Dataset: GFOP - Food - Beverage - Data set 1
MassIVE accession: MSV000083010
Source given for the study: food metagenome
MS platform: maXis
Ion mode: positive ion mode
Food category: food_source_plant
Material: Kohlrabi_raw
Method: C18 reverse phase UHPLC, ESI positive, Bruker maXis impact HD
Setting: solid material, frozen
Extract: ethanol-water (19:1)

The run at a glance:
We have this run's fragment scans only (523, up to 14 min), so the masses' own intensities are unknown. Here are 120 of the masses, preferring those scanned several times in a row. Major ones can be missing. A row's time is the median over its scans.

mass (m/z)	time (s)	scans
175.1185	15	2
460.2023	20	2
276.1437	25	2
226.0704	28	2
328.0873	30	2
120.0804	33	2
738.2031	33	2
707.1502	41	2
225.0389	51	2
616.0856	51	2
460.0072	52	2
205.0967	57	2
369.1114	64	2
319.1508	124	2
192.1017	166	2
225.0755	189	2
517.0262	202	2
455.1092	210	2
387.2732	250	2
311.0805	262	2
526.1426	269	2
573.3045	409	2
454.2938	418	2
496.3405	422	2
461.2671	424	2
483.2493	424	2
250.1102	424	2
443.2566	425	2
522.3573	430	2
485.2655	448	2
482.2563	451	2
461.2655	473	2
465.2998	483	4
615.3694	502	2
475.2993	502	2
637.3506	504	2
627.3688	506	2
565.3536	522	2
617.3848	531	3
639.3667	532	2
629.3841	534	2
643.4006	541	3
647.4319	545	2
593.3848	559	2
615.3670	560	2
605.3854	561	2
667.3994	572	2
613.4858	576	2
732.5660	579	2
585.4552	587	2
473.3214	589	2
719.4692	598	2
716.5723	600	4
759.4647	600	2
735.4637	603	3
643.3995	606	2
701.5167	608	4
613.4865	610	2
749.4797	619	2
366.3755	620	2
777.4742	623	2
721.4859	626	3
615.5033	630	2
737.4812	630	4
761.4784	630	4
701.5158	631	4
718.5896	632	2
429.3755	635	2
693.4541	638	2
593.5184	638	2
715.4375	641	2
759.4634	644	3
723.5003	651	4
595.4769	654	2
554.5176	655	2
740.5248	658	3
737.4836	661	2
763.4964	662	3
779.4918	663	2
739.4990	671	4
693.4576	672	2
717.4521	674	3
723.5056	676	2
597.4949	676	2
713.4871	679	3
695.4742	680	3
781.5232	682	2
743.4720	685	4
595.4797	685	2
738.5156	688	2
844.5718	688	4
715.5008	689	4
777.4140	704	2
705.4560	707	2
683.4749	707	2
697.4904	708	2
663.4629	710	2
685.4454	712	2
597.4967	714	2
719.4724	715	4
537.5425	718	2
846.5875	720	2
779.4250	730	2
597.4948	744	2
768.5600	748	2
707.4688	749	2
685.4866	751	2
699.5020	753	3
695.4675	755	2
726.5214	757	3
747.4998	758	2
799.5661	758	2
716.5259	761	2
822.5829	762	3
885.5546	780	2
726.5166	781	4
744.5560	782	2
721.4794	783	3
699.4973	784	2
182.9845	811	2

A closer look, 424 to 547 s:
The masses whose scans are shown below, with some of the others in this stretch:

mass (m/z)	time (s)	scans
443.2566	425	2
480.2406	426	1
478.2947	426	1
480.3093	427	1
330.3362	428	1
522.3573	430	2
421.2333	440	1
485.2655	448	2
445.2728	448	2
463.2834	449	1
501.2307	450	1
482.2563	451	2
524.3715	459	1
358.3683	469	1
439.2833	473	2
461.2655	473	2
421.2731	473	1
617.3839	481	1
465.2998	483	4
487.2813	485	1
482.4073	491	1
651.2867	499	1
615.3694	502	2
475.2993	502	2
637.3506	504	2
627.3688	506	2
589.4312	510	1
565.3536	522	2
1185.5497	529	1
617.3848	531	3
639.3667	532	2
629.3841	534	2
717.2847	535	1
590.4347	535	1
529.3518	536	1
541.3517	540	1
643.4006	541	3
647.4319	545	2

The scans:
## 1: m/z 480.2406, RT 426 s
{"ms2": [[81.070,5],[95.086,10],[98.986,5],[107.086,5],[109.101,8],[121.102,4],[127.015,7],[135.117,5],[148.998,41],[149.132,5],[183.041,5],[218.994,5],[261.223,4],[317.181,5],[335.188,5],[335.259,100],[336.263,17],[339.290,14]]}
By mass alone: 135.117 C10H15+, 109.101 C8H13+, 95.086 C7H11+, 81.070 C6H9+.

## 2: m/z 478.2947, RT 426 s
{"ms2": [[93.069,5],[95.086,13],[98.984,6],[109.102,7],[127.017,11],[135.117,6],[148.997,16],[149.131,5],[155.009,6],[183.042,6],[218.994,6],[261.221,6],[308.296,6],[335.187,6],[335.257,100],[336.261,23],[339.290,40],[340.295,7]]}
[M+NH4]+ of C23H41O7P; a weak lead is CCC=CCC=CCC=CCCCCCCCC(=O)OCC(O)COP(=O)(O)OCC or something close to it.
Peaks: 95.086: C7H11+ | 98.984: H4O4P+ | 109.102: C8H13+ | 127.017: C2H8O4P+ | 135.117: C10H15+ | 183.042: C5H12O5P+ | 261.221: C18H29O+ | 308.296: C20H38NO+ | 335.257: C21H35O3+ | 339.290: C21H39O3+

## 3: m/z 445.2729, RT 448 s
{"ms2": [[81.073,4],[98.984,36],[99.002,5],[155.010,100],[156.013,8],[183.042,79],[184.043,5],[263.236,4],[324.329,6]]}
Ion formula probably C23H42O6P+. Another ion of the same compound would help confirm this.
Peaks: 98.984: H4O4P+ | 155.010: C3H8O5P+ | 183.042: C5H12O5P+ | 263.236: C18H31O+

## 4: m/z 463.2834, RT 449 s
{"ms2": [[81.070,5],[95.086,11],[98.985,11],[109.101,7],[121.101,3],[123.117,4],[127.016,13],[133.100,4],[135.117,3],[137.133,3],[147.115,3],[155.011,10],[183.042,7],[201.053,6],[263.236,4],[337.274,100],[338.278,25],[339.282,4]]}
[M+H]+ of C23H43O7P; a weak lead is CCCCCC=CCC=CCCCCCCCC(=O)OCC(O)COP(=O)(O)OCC or something close to it.
Ranked candidates for C23H43O7P [M+H]+: 41% CCCCCC=CCC=CCCCCCCCC(=O)OCC(O)COP(=O)(O)OCC | 5% CCCCCC=CCC=CCCCCCCCC(=O)OC(CO)COP(=O)(O)OCC (in silico) | 54% not listed
Peaks: 81.070: C6H9+ | 95.086: C7H11+ | 98.985: H4O4P+ | 109.101: C8H13+ | 123.117: C9H15+ | 127.016: C2H8O4P+ | 155.011: C3H8O5P+ | 183.042: C5H12O5P+ | 201.053: C5H14O6P+ | 263.236: C18H31O+ | 337.274: C21H37O3+

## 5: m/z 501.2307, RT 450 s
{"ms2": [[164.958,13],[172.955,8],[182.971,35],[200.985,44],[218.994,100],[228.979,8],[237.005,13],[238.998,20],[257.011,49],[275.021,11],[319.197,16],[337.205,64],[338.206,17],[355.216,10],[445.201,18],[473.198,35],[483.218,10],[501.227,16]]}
Precursor loses H2O to 483.218, C2H4 to 473.198.

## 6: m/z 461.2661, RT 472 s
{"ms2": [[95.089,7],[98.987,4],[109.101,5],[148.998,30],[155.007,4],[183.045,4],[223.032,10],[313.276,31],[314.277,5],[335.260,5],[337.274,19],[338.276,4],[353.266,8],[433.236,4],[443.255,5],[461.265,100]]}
Ion formula probably C21H43NaO7P+. A better scan would help confirm this.

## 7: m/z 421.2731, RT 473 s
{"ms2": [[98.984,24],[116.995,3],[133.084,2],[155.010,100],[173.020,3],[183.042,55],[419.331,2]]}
Ion formula probably C21H42O6P+.
Peaks: 98.984: H4O4P+ | 155.010: C3H8O5P+ | 183.042: C5H12O5P+

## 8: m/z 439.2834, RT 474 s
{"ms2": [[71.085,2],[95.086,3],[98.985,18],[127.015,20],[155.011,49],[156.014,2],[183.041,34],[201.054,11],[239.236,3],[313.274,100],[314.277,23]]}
[M+H]+ of C21H43O7P; a weak lead is CCCCCCCCCCCCCCCC(=O)OCC(O)COP(=O)(O)OCC or something close to it.
Peaks: 98.985: H4O4P+ | 127.015: C2H8O4P+ | 155.011: C3H8O5P+ | 183.041: C5H12O5P+ | 313.274: C19H37O3+

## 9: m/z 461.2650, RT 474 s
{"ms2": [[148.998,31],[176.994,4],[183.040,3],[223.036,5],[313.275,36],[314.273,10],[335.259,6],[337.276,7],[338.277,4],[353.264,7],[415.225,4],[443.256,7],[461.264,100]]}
Appears at about the same time as scan 8, and together they fit one molecule, C21H43O7P, as [M+H]+ there and [M+Na]+ here. [M+Na]+ of C21H43O7P; a weak lead is CCCCCCCCCCCCCCCC(=O)OCC(O)COP(=O)(O)OCC or something close to it.
Peaks: 148.998: C2H7NaO4P+ | 313.275: C19H37O3+ | 353.264: C19H38NaO4+ | 461.264: precursor

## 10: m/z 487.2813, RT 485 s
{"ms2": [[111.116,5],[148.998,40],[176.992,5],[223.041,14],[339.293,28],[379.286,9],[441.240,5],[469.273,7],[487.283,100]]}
Likely formula C23H45O7P ([M+Na]+, ion C23H45NaO7P+). Class: Glycerophospholipids.
Peaks: 111.116: C8H15+ | 148.998: C2H7NaO4P+ | 176.992: C3H7NaO5P+ | 379.286: C23H39O4+ | 441.240: C21H39NaO6P+ (loss of C2H6O) | 487.283: precursor

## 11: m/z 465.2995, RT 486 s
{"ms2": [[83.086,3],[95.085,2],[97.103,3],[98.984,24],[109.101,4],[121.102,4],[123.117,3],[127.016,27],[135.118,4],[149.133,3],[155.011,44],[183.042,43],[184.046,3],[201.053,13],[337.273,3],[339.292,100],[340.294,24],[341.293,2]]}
Comes out with scan 10, and the two masses fit one molecule, C23H45O7P, as [M+Na]+ there and [M+H]+ here. That would make the ion C23H46O7P+.
Ranked candidates for C23H45O7P [M+H]+: 48% CCCCCCCCC=CCCCCCCCC(=O)OCC(O)COP(=O)(O)OCC | 19% CCCCCCCCC=CCCCCCCCC(=O)OCC(O)COP(=O)(OC)OC | 33% not listed
Peaks: 98.984: H4O4P+ | 109.101: C8H13+ | 127.016: C2H8O4P+ | 155.011: C3H8O5P+ | 183.042: C5H12O5P+ | 201.053: C5H14O6P+

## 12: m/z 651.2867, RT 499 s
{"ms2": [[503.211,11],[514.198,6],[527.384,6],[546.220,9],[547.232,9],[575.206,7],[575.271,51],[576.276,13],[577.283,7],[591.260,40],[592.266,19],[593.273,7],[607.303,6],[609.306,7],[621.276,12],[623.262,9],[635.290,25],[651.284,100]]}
Precursor loses CH2O to 621.276, C2H2O3 to 577.283.

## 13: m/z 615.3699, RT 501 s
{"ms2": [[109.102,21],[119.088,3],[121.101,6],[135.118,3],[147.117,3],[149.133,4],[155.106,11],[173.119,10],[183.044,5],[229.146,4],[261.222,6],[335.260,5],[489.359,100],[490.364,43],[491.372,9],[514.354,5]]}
By mass alone: 121.101 C9H13+, 109.102 C8H13+.

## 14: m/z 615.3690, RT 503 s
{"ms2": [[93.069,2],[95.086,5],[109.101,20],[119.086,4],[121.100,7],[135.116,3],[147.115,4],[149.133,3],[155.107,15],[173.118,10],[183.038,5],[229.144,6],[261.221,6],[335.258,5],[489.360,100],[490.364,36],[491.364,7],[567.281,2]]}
By mass alone: 155.107 C9H15O2+, 109.101 C8H13+.

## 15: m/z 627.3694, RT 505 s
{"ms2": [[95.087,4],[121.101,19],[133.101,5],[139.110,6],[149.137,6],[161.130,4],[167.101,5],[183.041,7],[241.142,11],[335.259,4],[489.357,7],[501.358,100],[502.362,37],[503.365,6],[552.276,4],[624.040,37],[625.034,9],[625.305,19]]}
By mass alone: 133.101 C10H13+, 121.101 C9H13+.

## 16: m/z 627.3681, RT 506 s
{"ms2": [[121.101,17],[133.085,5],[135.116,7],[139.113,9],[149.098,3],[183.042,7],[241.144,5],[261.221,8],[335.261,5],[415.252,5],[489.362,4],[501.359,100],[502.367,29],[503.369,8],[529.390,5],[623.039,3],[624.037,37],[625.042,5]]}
By mass alone: 135.116 C10H15+, 121.101 C9H13+.

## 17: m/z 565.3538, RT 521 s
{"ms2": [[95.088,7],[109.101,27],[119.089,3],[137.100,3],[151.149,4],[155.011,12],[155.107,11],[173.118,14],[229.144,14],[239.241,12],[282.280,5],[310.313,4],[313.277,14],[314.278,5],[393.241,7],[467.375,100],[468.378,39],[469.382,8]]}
Probably PA 25:1;O, C28H53O9P, as [M+H]+.
Peaks: 109.101: C8H13+ | 155.011: C3H8O5P+ | 155.107: C9H15O2+ | 173.118: C9H17O3+ | 229.144: C12H21O4+ | 393.241: C19H38O6P+ | 467.375: C28H51O5+ (loss of H3PO4)

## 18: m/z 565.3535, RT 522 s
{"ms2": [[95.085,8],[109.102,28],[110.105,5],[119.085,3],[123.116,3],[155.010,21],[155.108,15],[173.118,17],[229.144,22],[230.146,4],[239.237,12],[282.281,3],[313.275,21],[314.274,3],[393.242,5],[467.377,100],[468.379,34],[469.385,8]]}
The ion is C28H54O9P+.
Peaks: 95.085: C7H11+ | 109.102: C8H13+ | 155.010: C3H8O5P+ | 229.144: C12H21O4+ | 239.237: C16H31O+ | 313.275: C19H37O3+ | 393.242: C19H38O6P+

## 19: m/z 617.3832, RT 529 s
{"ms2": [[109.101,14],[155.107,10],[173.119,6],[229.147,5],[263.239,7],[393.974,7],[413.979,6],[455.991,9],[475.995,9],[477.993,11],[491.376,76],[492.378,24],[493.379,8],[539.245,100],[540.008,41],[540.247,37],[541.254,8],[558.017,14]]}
By mass alone: 155.107 C9H15O2+, 109.101 C8H13+.

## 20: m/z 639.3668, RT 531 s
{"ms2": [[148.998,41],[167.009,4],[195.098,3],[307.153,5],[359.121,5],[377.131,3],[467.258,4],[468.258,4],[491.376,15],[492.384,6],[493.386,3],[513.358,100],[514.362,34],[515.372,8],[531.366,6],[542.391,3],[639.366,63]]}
Ion formula probably C32H57NaO9P+.

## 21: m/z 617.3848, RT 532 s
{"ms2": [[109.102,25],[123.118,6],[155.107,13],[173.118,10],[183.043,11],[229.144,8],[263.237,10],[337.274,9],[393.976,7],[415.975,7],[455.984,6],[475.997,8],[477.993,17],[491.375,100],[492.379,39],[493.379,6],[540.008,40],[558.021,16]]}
By mass alone: 173.118 C9H17O3+, 109.102 C8H13+.

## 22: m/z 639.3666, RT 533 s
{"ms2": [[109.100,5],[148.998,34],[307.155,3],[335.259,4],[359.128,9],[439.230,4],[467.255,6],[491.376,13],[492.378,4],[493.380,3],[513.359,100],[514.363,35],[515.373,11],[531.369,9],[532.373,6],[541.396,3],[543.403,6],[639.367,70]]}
Ion formula probably C32H57NaO9P+.

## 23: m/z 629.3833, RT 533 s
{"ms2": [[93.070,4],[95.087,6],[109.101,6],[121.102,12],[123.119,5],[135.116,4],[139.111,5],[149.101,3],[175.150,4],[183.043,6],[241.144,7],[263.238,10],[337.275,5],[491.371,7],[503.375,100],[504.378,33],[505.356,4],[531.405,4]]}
By mass alone: 121.102 C9H13+, 109.101 C8H13+. Formula candidates: C40H53O6+, score 0.25.

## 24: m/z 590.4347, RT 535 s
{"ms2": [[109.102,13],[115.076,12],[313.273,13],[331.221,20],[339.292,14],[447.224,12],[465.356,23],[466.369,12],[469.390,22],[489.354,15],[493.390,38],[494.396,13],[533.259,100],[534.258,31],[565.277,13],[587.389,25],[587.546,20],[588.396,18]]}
By mass alone: 115.076 C6H11O2+, 109.102 C8H13+.

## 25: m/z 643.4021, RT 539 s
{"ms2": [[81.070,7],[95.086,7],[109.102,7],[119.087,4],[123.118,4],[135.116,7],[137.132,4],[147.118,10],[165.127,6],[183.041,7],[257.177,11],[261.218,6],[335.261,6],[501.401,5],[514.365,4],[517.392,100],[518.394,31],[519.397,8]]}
By mass alone: 147.118 C11H15+, 95.086 C7H11+, 81.070 C6H9+.

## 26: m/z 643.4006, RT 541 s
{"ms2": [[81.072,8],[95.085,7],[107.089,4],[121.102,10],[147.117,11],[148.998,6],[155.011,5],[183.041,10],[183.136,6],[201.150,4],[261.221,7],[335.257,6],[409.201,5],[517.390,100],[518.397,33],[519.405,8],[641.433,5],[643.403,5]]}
By mass alone: 147.117 C11H15+, 121.102 C9H13+, 95.085 C7H11+.

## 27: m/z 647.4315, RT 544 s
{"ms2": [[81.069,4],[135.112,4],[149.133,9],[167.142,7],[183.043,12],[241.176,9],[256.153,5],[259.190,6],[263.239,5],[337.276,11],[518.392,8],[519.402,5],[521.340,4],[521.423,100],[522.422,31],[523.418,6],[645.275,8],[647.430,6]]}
Likely formula C34H63O9P ([M+H]+, ion C34H64O9P+).
Ranked candidates for C34H63O9P [M+H]+: 11% CCCCCC=CCC=CCCCCCCCC(=O)OC(COC(=O)CCCCCCCCCCO)COP(=O)(O)OCC (in silico) | 5% CCCCCC=CCC=CCCCCCCCC(=O)OCC(COP(=O)(O)OCC)OC(=O)CCCCCCCCCCO (in silico) | 84% not listed
Peaks: 81.069: C6H9+ | 149.133: C11H17+ | 183.043: C5H12O5P+ | 259.190: C14H27O4+ | 519.402: C32H55O5+ | 521.423: C32H57O5+ | 522.422: C32H59O3P+• | 647.430: precursor

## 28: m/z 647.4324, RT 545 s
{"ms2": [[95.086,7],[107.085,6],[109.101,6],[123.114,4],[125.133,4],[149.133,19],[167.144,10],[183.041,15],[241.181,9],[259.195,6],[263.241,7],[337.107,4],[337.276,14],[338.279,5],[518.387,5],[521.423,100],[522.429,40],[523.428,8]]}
Likely formula C34H63O9P ([M+H]+, ion C34H64O9P+).
Ranked candidates for C34H63O9P [M+H]+: 11% CCCCCC=CCC=CCCCCCCCC(=O)OC(COC(=O)CCCCCCCCCCO)COP(=O)(O)OCC (in silico) | 5% CCCCCC=CCC=CCCCCCCCC(=O)OCC(COP(=O)(O)OCC)OC(=O)CCCCCCCCCCO (in silico) | 84% not listed
Peaks: 95.086: C7H11+ | 107.085: C8H11+ | 109.101: C8H13+ | 125.133: C9H17+ | 149.133: C11H17+ | 167.144: C11H19O+ | 183.041: C5H12O5P+ | 241.181: C14H25O3+ | 337.276: C21H37O3+ | 521.423: C32H57O5+

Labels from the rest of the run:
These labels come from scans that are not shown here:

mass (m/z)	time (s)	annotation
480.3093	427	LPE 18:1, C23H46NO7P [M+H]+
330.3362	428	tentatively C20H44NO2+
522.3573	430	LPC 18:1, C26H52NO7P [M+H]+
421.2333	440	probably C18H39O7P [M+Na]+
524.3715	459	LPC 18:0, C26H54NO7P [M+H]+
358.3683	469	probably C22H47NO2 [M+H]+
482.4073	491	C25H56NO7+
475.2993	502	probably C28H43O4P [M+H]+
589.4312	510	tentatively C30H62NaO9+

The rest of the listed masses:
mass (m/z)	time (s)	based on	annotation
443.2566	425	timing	probably [M+H-H2O]+ of the molecule that gives 478.2947 (tentatively CCC=CCC=CCC=CCCCCCCCC(=O)OCC(O)COP(=O)(O)OCC or an isomer)
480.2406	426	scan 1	unassigned
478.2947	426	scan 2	tentatively CCC=CCC=CCC=CCCCCCCCC(=O)OCC(O)COP(=O)(O)OCC or an isomer, C23H41O7P [M+NH4]+
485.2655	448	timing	probably [M+Na]+ of the molecule that gives 463.2834 (tentatively CCCCCC=CCC=CCCCCCCCC(=O)OCC(O)COP(=O)(O)OCC or an isomer)
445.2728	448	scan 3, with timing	probably [M+H-H2O]+ of the molecule that gives 463.2834 (tentatively CCCCCC=CCC=CCCCCCCCC(=O)OCC(O)COP(=O)(O)OCC or an isomer)
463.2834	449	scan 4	tentatively CCCCCC=CCC=CCCCCCCCC(=O)OCC(O)COP(=O)(O)OCC or an isomer, C23H43O7P [M+H]+
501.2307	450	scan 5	unassigned
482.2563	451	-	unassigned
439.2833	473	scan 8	tentatively CCCCCCCCCCCCCCCC(=O)OCC(O)COP(=O)(O)OCC or an isomer, C21H43O7P [M+H]+
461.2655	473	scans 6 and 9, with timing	probably [M+Na]+ of the molecule that gives 439.2833 (tentatively CCCCCCCCCCCCCCCC(=O)OCC(O)COP(=O)(O)OCC or an isomer)
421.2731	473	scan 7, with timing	probably [M+H-H2O]+ of the molecule that gives 439.2833 (tentatively CCCCCCCCCCCCCCCC(=O)OCC(O)COP(=O)(O)OCC or an isomer)
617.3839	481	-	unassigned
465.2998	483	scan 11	probably C23H45O7P [M+H]+
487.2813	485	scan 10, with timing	probably [M+Na]+ of the molecule that gives 465.2998 (C23H45O7P)
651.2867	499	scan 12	unassigned
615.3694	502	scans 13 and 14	unassigned
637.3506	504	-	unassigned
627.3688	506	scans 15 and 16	unassigned
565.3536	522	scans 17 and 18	likely PA 25:1;O, C28H53O9P [M+H]+
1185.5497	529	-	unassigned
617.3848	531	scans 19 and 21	unassigned
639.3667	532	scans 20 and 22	tentatively C32H57NaO9P+
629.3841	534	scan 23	unassigned
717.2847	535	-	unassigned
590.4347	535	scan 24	unassigned
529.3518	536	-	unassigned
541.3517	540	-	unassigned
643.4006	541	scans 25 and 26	unassigned
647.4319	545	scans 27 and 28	probably C34H63O9P [M+H]+

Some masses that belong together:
- At 426 s, 2 masses probably come from one molecule, tentatively CCC=CCC=CCC=CCCCCCCCC(=O)OCC(O)COP(=O)(O)OCC or an isomer (C23H41O7P): 478.2947 [M+NH4]+ and 443.2566 [M+H-H2O]+.
- At 449 s, 3 masses probably come from one molecule, tentatively CCCCCC=CCC=CCCCCCCCC(=O)OCC(O)COP(=O)(O)OCC or an isomer (C23H43O7P): 463.2834 [M+H]+, 485.2655 [M+Na]+ and 445.2728 [M+H-H2O]+.
- At 473 s, 3 masses probably come from one molecule, tentatively CCCCCCCCCCCCCCCC(=O)OCC(O)COP(=O)(O)OCC or an isomer (C21H43O7P): 439.2833 [M+H]+, 461.2655 [M+Na]+ and 421.2731 [M+H-H2O]+.
- At 483 s, 2 masses probably come from one molecule, C23H45O7P: 465.2998 [M+H]+ and 487.2813 [M+Na]+.